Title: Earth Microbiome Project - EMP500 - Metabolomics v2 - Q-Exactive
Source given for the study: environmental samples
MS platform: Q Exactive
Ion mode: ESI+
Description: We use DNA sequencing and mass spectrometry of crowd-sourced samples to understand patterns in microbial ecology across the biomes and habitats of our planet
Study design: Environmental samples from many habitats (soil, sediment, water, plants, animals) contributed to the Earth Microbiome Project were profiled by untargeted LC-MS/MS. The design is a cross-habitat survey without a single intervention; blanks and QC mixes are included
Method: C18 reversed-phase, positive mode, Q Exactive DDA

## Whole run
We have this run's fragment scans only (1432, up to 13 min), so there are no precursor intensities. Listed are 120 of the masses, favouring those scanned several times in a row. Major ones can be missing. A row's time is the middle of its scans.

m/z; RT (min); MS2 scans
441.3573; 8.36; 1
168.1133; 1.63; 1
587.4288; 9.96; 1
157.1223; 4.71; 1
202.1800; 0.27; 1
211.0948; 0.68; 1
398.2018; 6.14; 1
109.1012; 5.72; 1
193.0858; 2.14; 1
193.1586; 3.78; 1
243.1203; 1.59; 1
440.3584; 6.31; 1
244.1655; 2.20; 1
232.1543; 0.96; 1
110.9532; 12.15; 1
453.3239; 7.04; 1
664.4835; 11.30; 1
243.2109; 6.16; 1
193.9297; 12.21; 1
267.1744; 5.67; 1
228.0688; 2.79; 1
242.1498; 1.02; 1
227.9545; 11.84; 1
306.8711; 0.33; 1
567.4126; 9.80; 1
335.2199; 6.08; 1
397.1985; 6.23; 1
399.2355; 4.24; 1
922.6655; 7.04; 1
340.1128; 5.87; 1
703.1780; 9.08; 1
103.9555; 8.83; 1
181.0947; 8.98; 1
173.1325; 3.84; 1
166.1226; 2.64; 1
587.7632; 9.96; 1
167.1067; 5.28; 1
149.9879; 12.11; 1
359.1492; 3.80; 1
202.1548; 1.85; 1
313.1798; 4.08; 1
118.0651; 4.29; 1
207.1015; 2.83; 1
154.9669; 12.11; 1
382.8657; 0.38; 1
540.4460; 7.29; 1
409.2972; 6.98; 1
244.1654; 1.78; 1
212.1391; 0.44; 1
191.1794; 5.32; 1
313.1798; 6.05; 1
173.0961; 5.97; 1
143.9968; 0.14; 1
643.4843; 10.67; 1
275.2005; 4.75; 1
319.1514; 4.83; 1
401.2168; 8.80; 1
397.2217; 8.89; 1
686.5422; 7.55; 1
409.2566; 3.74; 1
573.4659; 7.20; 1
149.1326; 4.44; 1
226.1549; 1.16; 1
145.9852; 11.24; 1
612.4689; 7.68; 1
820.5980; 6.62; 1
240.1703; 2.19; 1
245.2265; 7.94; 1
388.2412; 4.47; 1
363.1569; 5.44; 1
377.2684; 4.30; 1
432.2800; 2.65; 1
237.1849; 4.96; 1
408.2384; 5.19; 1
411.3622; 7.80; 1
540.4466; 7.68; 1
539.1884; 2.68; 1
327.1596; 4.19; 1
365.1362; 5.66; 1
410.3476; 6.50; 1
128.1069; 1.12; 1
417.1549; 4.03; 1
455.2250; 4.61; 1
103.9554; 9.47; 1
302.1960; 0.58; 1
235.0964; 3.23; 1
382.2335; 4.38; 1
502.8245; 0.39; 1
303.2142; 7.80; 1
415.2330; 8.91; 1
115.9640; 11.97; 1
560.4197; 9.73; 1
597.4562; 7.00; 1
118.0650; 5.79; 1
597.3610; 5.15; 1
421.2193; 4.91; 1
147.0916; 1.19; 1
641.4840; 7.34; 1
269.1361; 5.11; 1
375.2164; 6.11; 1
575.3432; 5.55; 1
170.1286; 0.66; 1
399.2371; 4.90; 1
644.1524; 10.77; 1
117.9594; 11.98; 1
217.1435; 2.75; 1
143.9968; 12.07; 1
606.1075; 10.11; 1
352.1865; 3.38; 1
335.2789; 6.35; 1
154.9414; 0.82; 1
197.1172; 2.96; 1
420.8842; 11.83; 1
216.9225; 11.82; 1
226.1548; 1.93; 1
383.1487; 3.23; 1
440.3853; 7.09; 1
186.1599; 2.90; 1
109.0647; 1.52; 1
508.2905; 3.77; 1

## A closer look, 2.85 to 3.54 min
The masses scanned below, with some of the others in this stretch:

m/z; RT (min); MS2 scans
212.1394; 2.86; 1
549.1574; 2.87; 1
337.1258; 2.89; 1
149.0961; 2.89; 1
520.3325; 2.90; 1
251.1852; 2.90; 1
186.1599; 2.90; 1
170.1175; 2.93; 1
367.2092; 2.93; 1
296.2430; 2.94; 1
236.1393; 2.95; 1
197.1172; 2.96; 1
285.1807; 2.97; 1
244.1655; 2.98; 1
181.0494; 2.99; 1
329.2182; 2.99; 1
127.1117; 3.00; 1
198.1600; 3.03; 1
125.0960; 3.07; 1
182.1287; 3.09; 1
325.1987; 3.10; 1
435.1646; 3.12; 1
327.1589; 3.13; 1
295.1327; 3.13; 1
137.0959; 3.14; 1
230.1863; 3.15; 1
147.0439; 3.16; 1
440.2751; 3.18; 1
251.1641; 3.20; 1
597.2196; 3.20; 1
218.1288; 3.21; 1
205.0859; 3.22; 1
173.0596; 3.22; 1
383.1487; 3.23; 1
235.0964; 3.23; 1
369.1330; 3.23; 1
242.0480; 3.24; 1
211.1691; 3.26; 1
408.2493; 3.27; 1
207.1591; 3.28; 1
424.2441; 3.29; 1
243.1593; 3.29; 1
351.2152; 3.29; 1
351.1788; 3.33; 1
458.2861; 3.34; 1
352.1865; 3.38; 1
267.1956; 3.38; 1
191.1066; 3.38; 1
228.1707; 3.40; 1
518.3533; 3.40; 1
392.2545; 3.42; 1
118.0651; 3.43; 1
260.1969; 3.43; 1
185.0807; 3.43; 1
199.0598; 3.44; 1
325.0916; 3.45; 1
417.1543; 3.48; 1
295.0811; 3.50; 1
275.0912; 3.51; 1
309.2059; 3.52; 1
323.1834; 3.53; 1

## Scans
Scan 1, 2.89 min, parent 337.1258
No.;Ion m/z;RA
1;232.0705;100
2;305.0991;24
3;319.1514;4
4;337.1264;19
Likely formula C15H22O7 ([M+Na]+, ion C15H22NaO7+).
Chance of each structure for C15H22O7 [M+Na]+: COc1cc(C=CCO)cc(OC)c1OC(CO)C(O)CO (in silico), p=0.18; not listed, p=0.82
Peak assignments: 232.0705 = C11H13NaO4+•; 305.0991 = C14H18NaO6+ loss of CH4O; 337.1264 = C15H22NaO7+ (precursor)

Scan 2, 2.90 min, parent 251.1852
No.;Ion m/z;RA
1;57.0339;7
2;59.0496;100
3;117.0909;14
The ion is C12H27O5+. Class: Organooxygen compounds.
Peak assignments: 57.0339 = C3H5O+; 59.0496 = C3H7O+; 117.0909 = C6H13O2+

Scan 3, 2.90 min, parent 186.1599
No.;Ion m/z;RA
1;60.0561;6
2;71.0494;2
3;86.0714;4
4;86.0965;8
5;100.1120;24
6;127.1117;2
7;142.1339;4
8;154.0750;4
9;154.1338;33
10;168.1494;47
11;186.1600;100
The ion is C9H20N3O+.
Peak assignments: 71.0494 = C4H7O+; 86.0714 = C3H8N3+; 86.0965 = C5H12N+; 100.1120 = C6H14N+ loss of C3H6N2O; 127.1117 = C8H15O+ loss of CH5N3; 142.1339 = C7H16N3+ loss of C2H4O; 154.1338 = C8H16N3+ loss of CH4O; 168.1494 = C9H18N3+ loss of H2O; 186.1600 = C9H20N3O+ (precursor)

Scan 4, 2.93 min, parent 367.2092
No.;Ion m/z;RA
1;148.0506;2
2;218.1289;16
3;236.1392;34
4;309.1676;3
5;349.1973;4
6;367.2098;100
[M+Na]+ of C18H32O6; a weak lead is delta14-9-PhytoF, CCC(O)C=CC(O)C1CC(O)C(CCCCCCCC(=O)O)O1 or something close to it. This scan alone may not settle the call.
Chance of each structure for C18H32O6 [M+Na]+: delta14-9-PhytoF, CCC(O)C=CC(O)C1CC(O)C(CCCCCCCC(=O)O)O1, p=0.13; delta10-13-PhytoF, CCC1OC(C(O)C=CC(O)CCCCCCCC(=O)O)CC1O, p=0.06; delta14-10-PhytoF, CCC(O)C=CC1OC(C(O)CCCCCCCC(=O)O)CC1O, p=0.06; FA 18:2+4O, CCC(O)C1CC(O)C(C=CC(O)CCCCCCCC(=O)O)O1, p=0.05; CCC(O)C1CC(O)C(CC=CCC(O)CCCCCC(=O)O)O1, p=0.04; not listed, p=0.66
Peak assignments: 309.1676 = C15H26NaO5+ loss of C3H6O; 367.2098 = C18H32NaO6+ (precursor)

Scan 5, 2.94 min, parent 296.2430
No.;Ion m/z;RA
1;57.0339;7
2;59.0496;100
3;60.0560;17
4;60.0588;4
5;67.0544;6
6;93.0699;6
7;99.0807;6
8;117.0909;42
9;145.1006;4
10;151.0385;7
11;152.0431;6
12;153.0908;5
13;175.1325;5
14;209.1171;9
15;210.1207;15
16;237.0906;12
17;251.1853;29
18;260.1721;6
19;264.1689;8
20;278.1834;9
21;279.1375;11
Tentative composition C14H34NO5+.
Chance of each structure for C14H30O5 [M+NH4]+: CCOCC(C)OCC(C)OCC(C)OCC(C)O, p=0.27; 2-[2-[2-(2-ethoxypropoxy)propoxy]propoxy]propan-1-ol, CCOC(C)COC(C)COC(C)COC(C)CO, p=0.08; CCOCCCOCCCOCCCOCCCO (in silico), p=0.03; not listed, p=0.62
Peak assignments: 57.0339 = C3H5O+; 59.0496 = C3H7O+; 67.0544 = C5H7+; 93.0699 = C7H9+; 99.0807 = C6H11O+; 117.0909 = C6H13O2+; 145.1006 = C11H13+; 153.0908 = C9H13O2+; 251.1853 = C12H27O5+ loss of C2H7N

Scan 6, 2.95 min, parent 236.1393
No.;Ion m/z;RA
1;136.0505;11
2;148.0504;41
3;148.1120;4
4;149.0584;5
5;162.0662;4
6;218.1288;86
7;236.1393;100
The ion is C12H18N3O2+.
Peak assignments: 136.0505 = C6H6N3O+; 148.0504 = C7H6N3O+ loss of C5H12O; 148.1120 = C10H14N+ loss of C2H4N2O2; 162.0662 = C8H8N3O+ loss of C4H10O; 218.1288 = C12H16N3O+ loss of H2O; 236.1393 = C12H18N3O2+ (precursor)

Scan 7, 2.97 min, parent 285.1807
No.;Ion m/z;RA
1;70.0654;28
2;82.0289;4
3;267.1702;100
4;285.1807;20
The ion is C14H25N2O4+.
Peak assignments: 70.0654 = C4H8N+; 82.0289 = C4H4NO+; 267.1702 = C14H23N2O3+ loss of H2O; 285.1807 = C14H25N2O4+ (precursor)

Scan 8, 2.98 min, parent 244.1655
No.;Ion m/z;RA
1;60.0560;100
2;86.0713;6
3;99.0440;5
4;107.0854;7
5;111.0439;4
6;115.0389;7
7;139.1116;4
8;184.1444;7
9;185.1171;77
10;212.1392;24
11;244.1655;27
Likely formula C11H21N3O3 ([M+H]+, ion C11H22N3O3+).
Peak assignments: 86.0713 = C3H8N3+; 99.0440 = C5H7O2+; 107.0854 = C8H11+; 111.0439 = C6H7O2+; 115.0389 = C5H7O3+; 139.1116 = C9H15O+; 184.1444 = C9H18N3O+ loss of C2H4O2; 185.1171 = C10H17O3+ loss of CH5N3; 212.1392 = C10H18N3O2+ loss of CH4O; 244.1655 = C11H22N3O3+ (precursor)

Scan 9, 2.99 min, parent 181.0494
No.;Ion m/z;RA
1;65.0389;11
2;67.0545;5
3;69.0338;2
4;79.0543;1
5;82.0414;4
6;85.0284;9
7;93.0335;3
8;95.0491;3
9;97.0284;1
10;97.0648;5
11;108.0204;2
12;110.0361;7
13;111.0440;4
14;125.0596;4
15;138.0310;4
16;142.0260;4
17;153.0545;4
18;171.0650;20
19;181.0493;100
The ion is C9H9O4+.
Peak assignments: 65.0389 = C5H5+; 67.0545 = C5H7+; 69.0338 = C4H5O+; 79.0543 = C6H7+; 85.0284 = C4H5O2+ loss of C5H4O2; 93.0335 = C6H5O+ loss of C3H4O3; 95.0491 = C6H7O+ loss of C3H2O3; 97.0284 = C5H5O2+ loss of C4H4O2; 97.0648 = C6H9O+ loss of C3O3; 110.0361 = C6H6O2+•; 111.0440 = C6H7O2+ loss of C3H2O2; 125.0596 = C7H9O2+ loss of C2O2; 138.0310 = C7H6O3+•; 142.0260 = C6H6O4+•; 153.0545 = C8H9O3+ loss of CO; 181.0493 = C9H9O4+ (precursor)

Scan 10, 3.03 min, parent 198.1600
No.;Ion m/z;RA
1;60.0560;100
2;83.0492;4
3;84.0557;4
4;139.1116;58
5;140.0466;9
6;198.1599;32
Likely formula C10H19N3O ([M+H]+, ion C10H20N3O+).
Peak assignments: 83.0492 = C5H7O+; 84.0557 = C3H6N3+; 139.1116 = C9H15O+ loss of CH5N3; 198.1599 = C10H20N3O+ (precursor)

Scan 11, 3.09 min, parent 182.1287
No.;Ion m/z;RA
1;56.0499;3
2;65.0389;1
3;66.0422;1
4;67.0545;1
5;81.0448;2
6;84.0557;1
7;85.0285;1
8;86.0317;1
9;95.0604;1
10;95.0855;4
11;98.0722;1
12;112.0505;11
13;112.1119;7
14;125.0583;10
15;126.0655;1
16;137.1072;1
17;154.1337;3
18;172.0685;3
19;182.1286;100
Likely formula C9H15N3O ([M+H]+, ion C9H16N3O+).
Chance of each structure for C9H15N3O [M+H]+: CCCCCC=C1N=C(N)NC1=O (in silico), p=0.12; not listed, p=0.88
Peak assignments: 56.0499 = C3H6N+; 65.0389 = C5H5+; 67.0545 = C5H7+; 81.0448 = C4H5N2+; 84.0557 = C3H6N3+ loss of C6H10O; 95.0604 = C5H7N2+ loss of C4H9NO; 95.0855 = C7H11+ loss of C2H5N3O; 112.0505 = C4H6N3O+ loss of C5H10; 112.1119 = C7H14N+ loss of C2H2N2O; 125.0583 = C5H7N3O+•; 126.0655 = C5H8N3O+ loss of C4H8; 137.1072 = C8H13N2+ loss of CH3NO; 154.1337 = C8H16N3+ loss of CO; 182.1286 = C9H16N3O+ (precursor)

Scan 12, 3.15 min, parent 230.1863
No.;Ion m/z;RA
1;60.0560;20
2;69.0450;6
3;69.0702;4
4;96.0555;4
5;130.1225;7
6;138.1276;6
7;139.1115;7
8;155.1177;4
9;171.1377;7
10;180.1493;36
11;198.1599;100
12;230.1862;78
Likely formula C11H23N3O2 ([M+H]+, ion C11H24N3O2+).
Peak assignments: 69.0450 = C3H5N2+; 69.0702 = C5H9+; 96.0555 = C4H6N3+; 130.1225 = C7H16NO+; 138.1276 = C9H16N+ loss of C2H8N2O2; 139.1115 = C9H15O+ loss of C2H9N3O; 155.1177 = C8H15N2O+ loss of C3H9NO; 171.1377 = C10H19O2+ loss of CH5N3; 180.1493 = C10H18N3+; 198.1599 = C10H20N3O+ loss of CH4O; 230.1862 = C11H24N3O2+ (precursor)

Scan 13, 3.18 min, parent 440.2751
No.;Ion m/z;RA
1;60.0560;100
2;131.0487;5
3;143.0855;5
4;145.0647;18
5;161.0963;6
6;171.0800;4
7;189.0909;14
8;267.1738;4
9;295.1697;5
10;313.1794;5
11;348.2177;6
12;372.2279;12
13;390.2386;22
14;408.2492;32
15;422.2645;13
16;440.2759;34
Likely formula C22H37N3O6 ([M+H]+, ion C22H38N3O6+).
Peak assignments: 131.0487 = C9H7O+; 143.0855 = C11H11+; 145.0647 = C10H9O+; 161.0963 = C11H13O+; 171.0800 = C12H11O+; 189.0909 = C12H13O2+; 267.1738 = C19H23O+; 295.1697 = C20H23O2+; 313.1794 = C20H25O3+; 348.2177 = C20H30NO4+ loss of C2H8N2O2; 372.2279 = C21H30N3O3+; 390.2386 = C21H32N3O4+; 408.2492 = C21H34N3O5+ loss of CH4O; 422.2645 = C22H36N3O5+ loss of H2O; 440.2759 = C22H38N3O6+ (precursor)

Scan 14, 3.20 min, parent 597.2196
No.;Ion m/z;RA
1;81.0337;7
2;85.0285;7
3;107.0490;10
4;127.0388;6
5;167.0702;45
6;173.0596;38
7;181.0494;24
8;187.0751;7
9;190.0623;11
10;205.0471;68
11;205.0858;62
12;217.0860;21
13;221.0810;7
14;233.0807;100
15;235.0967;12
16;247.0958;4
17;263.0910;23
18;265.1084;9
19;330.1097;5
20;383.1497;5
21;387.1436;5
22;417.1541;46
Formula C32H31F3N2O6 ([M+H]+), rings plus double bonds: 17. No structure assigned.
Peak assignments: 85.0285 = C4H5O2+; 107.0490 = C7H7O+; 127.0388 = C6H7O3+; 167.0702 = C9H11O3+; 173.0596 = C11H9O2+; 181.0494 = C9H9O4+; 187.0751 = C12H11O2+; 190.0623 = C11H10O3+•; 205.0471 = C9H8F3O2+; 205.0858 = C12H13O3+; 217.0860 = C13H13O3+; 233.0807 = C13H13O4+; 247.0958 = C14H15O4+; 263.0910 = C14H15O5+; 265.1084 = C11H18FO6+; 383.1497 = C22H23O6+

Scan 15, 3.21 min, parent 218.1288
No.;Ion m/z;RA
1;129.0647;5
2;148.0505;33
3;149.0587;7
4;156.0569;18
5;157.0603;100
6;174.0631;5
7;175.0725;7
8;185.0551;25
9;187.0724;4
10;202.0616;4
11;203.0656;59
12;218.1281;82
The ion is C12H16N3O+. Another ion of the same compound would help confirm this.

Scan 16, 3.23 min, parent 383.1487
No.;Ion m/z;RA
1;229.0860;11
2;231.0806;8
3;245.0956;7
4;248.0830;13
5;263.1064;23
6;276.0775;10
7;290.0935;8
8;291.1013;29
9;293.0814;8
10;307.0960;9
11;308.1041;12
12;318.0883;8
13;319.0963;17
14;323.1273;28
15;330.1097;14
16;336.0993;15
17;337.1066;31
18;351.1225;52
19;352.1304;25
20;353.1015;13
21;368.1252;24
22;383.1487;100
The ion is C22H23O6+.
Peak assignments: 229.0860 = C14H13O3+; 231.0806 = C17H11O+; 245.0956 = C18H13O+; 248.0830 = C17H12O2+•; 263.1064 = C18H15O2+; 276.0775 = C18H12O3+•; 290.0935 = C19H14O3+•; 291.1013 = C19H15O3+ loss of C3H8O3; 293.0814 = C18H13O4+ loss of C4H10O2; 307.0960 = C19H15O4+ loss of C3H8O2; 308.1041 = C19H16O4+•; 318.0883 = C20H14O4+•; 319.0963 = C20H15O4+; 323.1273 = C20H19O4+ loss of C2H4O2; 330.1097 = C18H18O6+•; 336.0993 = C20H16O5+•; 337.1066 = C20H17O5+ loss of C2H6O; 351.1225 = C21H19O5+ loss of CH4O; 352.1304 = C21H20O5+•; 353.1015 = C20H17O6+ loss of C2H6; 368.1252 = C21H20O6+•; 383.1487 = C22H23O6+ (precursor)

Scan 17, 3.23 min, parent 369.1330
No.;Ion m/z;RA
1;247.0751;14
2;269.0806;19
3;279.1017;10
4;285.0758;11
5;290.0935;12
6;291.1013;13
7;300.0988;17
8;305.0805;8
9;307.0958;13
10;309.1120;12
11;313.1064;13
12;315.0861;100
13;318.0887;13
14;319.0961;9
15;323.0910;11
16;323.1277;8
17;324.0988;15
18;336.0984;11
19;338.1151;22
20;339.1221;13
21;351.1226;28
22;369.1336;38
The ion is C21H21O6+.
Peak assignments: 247.0751 = C17H11O2+; 269.0806 = C16H13O4+; 279.1017 = C18H15O3+ loss of C3H6O3; 285.0758 = C16H13O5+ loss of C5H8O; 290.0935 = C19H14O3+•; 291.1013 = C19H15O3+ loss of C2H6O3; 300.0988 = C17H16O5+•; 305.0805 = C19H13O4+; 307.0958 = C19H15O4+ loss of C2H6O2; 309.1120 = C19H17O4+ loss of C2H4O2; 313.1064 = C18H17O5+ loss of C3H4O; 315.0861 = C17H15O6+ loss of C4H6; 318.0887 = C20H14O4+•; 319.0961 = C20H15O4+; 323.0910 = C19H15O5+ loss of C2H6O; 323.1277 = C20H19O4+ loss of CH2O2; 324.0988 = C19H16O5+•; 336.0984 = C20H16O5+•; 338.1151 = C20H18O5+•; 339.1221 = C20H19O5+ loss of CH2O; 351.1226 = C21H19O5+ loss of H2O; 369.1336 = C21H21O6+ (precursor)

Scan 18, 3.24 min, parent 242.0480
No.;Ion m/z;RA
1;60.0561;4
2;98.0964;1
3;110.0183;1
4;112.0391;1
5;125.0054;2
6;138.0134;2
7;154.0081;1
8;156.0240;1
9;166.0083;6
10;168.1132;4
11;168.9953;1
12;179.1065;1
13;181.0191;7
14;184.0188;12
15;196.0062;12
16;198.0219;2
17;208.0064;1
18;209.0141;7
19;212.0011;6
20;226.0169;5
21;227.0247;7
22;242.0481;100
Likely formula C10H11NO4S ([M+H]+, ion C10H12NO4S+).
Peak assignments: 112.0391 = C5H6NO2+; 125.0054 = C6H5OS+; 138.0134 = C7H6OS+•; 166.0083 = C8H6O2S+•; 168.9953 = C7H5O3S+ loss of C3H7NO; 181.0191 = C8H7NO2S+•; 184.0188 = C8H8O3S+•; 196.0062 = C8H6NO3S+ loss of C2H6O; 198.0219 = C8H8NO3S+ loss of C2H4O; 208.0064 = C9H6NO3S+; 209.0141 = C9H7NO3S+•; 212.0011 = C8H6NO4S+ loss of C2H6; 226.0169 = C9H8NO4S+ loss of CH4; 227.0247 = C9H9NO4S+•; 242.0481 = C10H12NO4S+ (precursor)

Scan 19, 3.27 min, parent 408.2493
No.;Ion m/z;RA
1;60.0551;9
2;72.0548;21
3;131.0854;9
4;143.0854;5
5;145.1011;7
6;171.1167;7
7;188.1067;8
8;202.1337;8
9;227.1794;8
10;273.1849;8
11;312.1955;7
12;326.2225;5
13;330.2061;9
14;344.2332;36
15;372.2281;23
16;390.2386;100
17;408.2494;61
Likely formula C21H33N3O5 ([M+H]+, ion C21H34N3O5+).
Peak assignments: 131.0854 = C10H11+; 143.0854 = C11H11+; 145.1011 = C11H13+; 171.1167 = C13H15+; 188.1067 = C12H14NO+; 202.1337 = C12H16N3+; 227.1794 = C17H23+; 273.1849 = C18H25O2+; 312.1955 = C20H26NO2+; 326.2225 = C20H28N3O+; 330.2061 = C20H28NO3+ loss of CH6N2O2; 344.2332 = C20H30N3O2+ loss of CH2O2 + H2O; 372.2281 = C21H30N3O3+ loss of 2 H2O; 390.2386 = C21H32N3O4+ loss of H2O; 408.2494 = C21H34N3O5+ (precursor)

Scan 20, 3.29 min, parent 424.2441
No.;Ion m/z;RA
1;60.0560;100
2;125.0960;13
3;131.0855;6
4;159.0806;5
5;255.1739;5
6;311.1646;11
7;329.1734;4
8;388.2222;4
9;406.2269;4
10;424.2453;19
Formula candidates: C21H34N3O6+ 0.51. Top candidate: [M+H]+ of C21H33N3O6. If C21H34N3O6+: assigned product ions: 388.2222 C21H30N3O4+, 311.1646 C20H23O3+, 255.1739 C18H23O+, 159.0806 C11H11O+, 131.0855 C10H11+, 125.0960 C8H13O+.

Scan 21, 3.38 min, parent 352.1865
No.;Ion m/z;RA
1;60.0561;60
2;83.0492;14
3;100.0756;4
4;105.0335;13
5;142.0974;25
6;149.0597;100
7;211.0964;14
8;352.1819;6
Tentative composition C17H26N3O5+. Class: Benzene and substituted derivatives.
Peak assignments: 83.0492 = C5H7O+; 100.0756 = C5H10NO+; 105.0335 = C7H5O+; 142.0974 = C6H12N3O+; 149.0597 = C9H9O2+; 211.0964 = C11H15O4+

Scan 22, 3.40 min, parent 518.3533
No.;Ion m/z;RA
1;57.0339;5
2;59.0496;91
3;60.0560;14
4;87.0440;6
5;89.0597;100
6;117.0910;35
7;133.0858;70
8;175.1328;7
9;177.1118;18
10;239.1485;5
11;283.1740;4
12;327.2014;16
Likely formula C23H48O11 ([M+NH4]+, ion C23H52NO11+). Class: Organooxygen compounds.
Chance of each structure for C23H48O11 [M+NH4]+: CC(CO)OCC(C)OCC(C)OCCOCCOCCOCCOCCOCCOCCO (in silico), p=0.16; not listed, p=0.84
Peak assignments: 57.0339 = C3H5O+; 59.0496 = C3H7O+; 87.0440 = C4H7O2+; 89.0597 = C4H9O2+; 117.0910 = C6H13O2+; 133.0858 = C6H13O3+; 175.1328 = C9H19O3+; 177.1118 = C8H17O4+; 239.1485 = C10H23O6+; 327.2014 = C14H31O8+

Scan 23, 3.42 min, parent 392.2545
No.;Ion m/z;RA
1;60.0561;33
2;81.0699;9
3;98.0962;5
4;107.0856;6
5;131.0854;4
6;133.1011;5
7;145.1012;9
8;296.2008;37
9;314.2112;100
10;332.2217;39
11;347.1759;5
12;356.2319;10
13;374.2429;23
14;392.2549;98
Likely formula C21H33N3O4 ([M+H]+, ion C21H34N3O4+).
Peak assignments: 81.0699 = C6H9+; 98.0962 = C6H12N+; 107.0856 = C8H11+; 131.0854 = C10H11+; 133.1011 = C10H13+; 145.1012 = C11H13+; 296.2008 = C20H26NO+; 314.2112 = C20H28NO2+ loss of CH6N2O2; 332.2217 = C20H30NO3+ loss of CH4N2O; 374.2429 = C21H32N3O3+ loss of H2O; 392.2549 = C21H34N3O4+ (precursor)

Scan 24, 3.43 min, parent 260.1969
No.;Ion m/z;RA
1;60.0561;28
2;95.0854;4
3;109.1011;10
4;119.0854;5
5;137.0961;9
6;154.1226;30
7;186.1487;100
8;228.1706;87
Likely formula C12H25N3O3 ([M+H]+, ion C12H26N3O3+). Class: Carboxylic acids and derivatives. This scan alone may not settle the call.
Chance of each structure for C12H25N3O3 [M+H]+: leucyllysine, CC(C)CC(N)C(=O)NC(CCCCN)C(=O)O, p=0.10; isoleucyl-lysine, CCC(C)C(N)C(=O)NC(CCCCN)C(=O)O, p=0.03; not listed, p=0.87
Peak assignments: 95.0854 = C7H11+; 109.1011 = C8H13+; 119.0854 = C9H11+; 137.0961 = C9H13O+; 154.1226 = C9H16NO+; 186.1487 = C10H20NO2+ loss of C2H6N2O; 228.1706 = C11H22N3O2+ loss of CH4O

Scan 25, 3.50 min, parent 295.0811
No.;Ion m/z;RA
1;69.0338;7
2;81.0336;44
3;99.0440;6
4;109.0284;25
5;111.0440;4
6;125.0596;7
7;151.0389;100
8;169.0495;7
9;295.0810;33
The ion is C14H15O7+.
Peak assignments: 69.0338 = C4H5O+; 81.0336 = C5H5O+; 99.0440 = C5H7O2+; 109.0284 = C6H5O2+; 111.0440 = C6H7O2+; 125.0596 = C7H9O2+; 151.0389 = C8H7O3+; 169.0495 = C8H9O4+; 295.0810 = C14H15O7+ (precursor)

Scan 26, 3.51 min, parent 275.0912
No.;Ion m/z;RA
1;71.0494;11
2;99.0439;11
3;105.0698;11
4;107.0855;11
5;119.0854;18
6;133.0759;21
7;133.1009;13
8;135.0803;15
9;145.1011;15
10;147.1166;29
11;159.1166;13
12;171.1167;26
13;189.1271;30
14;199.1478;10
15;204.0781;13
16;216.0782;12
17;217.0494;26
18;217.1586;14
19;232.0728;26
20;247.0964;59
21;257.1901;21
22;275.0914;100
The ion is C15H15O5+.
Peak assignments: 71.0494 = C4H7O+; 99.0439 = C5H7O2+; 105.0698 = C8H9+; 107.0855 = C8H11+; 119.0854 = C9H11+; 135.0803 = C9H11O+; 145.1011 = C11H13+; 159.1166 = C12H15+; 204.0781 = C12H12O3+•; 216.0782 = C13H12O3+•; 217.0494 = C12H9O4+ loss of C3H6O; 232.0728 = C13H12O4+•; 247.0964 = C14H15O4+ loss of CO; 275.0914 = C15H15O5+ (precursor)

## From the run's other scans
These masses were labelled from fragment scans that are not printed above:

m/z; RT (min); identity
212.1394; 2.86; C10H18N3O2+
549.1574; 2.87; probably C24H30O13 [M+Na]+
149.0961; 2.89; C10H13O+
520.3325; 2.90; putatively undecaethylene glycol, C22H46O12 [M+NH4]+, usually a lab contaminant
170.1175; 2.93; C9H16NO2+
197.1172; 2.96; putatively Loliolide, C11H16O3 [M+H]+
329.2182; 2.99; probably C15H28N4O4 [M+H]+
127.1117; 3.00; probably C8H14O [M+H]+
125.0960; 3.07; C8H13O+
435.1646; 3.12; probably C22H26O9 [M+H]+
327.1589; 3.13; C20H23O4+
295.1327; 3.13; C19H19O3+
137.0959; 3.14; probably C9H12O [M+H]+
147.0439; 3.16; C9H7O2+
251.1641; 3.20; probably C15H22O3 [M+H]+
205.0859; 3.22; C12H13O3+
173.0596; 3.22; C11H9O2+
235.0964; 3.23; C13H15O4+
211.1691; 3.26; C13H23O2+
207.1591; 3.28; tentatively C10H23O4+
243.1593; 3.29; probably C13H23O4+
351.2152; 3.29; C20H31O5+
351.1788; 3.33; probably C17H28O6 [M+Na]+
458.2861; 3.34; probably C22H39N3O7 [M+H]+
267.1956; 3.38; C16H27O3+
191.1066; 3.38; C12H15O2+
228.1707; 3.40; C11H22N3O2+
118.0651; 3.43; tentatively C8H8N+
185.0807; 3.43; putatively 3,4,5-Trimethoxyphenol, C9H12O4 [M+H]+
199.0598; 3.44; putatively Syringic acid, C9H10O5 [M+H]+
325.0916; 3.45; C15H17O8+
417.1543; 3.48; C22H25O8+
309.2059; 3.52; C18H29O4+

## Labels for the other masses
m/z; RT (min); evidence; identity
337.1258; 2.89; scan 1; probably C15H22O7 [M+Na]+
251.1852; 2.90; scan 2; C12H27O5+
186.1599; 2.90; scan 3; C9H20N3O+
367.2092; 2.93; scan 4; tentatively delta14-9-PhytoF or an isomer, C18H32O6 [M+Na]+
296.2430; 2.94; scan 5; tentatively C14H34NO5+
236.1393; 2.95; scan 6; C12H18N3O2+
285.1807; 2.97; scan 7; C14H25N2O4+
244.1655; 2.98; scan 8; probably C11H21N3O3 [M+H]+
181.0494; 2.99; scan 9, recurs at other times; C9H9O4+ (perhaps background, or a peak's tail)
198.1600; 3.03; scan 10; probably C10H19N3O [M+H]+
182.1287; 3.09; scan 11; probably C9H15N3O [M+H]+
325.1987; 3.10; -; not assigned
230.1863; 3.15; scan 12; probably C11H23N3O2 [M+H]+
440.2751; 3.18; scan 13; probably C22H37N3O6 [M+H]+
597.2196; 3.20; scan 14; probably C32H31F3N2O6 [M+H]+
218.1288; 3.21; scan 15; probably C12H16N3O+
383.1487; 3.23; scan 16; C22H23O6+
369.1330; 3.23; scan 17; C21H21O6+
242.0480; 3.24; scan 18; probably C10H11NO4S [M+H]+
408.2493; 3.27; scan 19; probably C21H33N3O5 [M+H]+
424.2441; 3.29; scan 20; not assigned
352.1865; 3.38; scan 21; tentatively C17H26N3O5+
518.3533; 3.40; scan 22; probably C23H48O11 [M+NH4]+
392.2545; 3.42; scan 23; probably C21H33N3O4 [M+H]+
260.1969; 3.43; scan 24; probably C12H25N3O3 [M+H]+
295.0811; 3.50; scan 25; C14H15O7+
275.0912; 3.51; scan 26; C15H15O5+
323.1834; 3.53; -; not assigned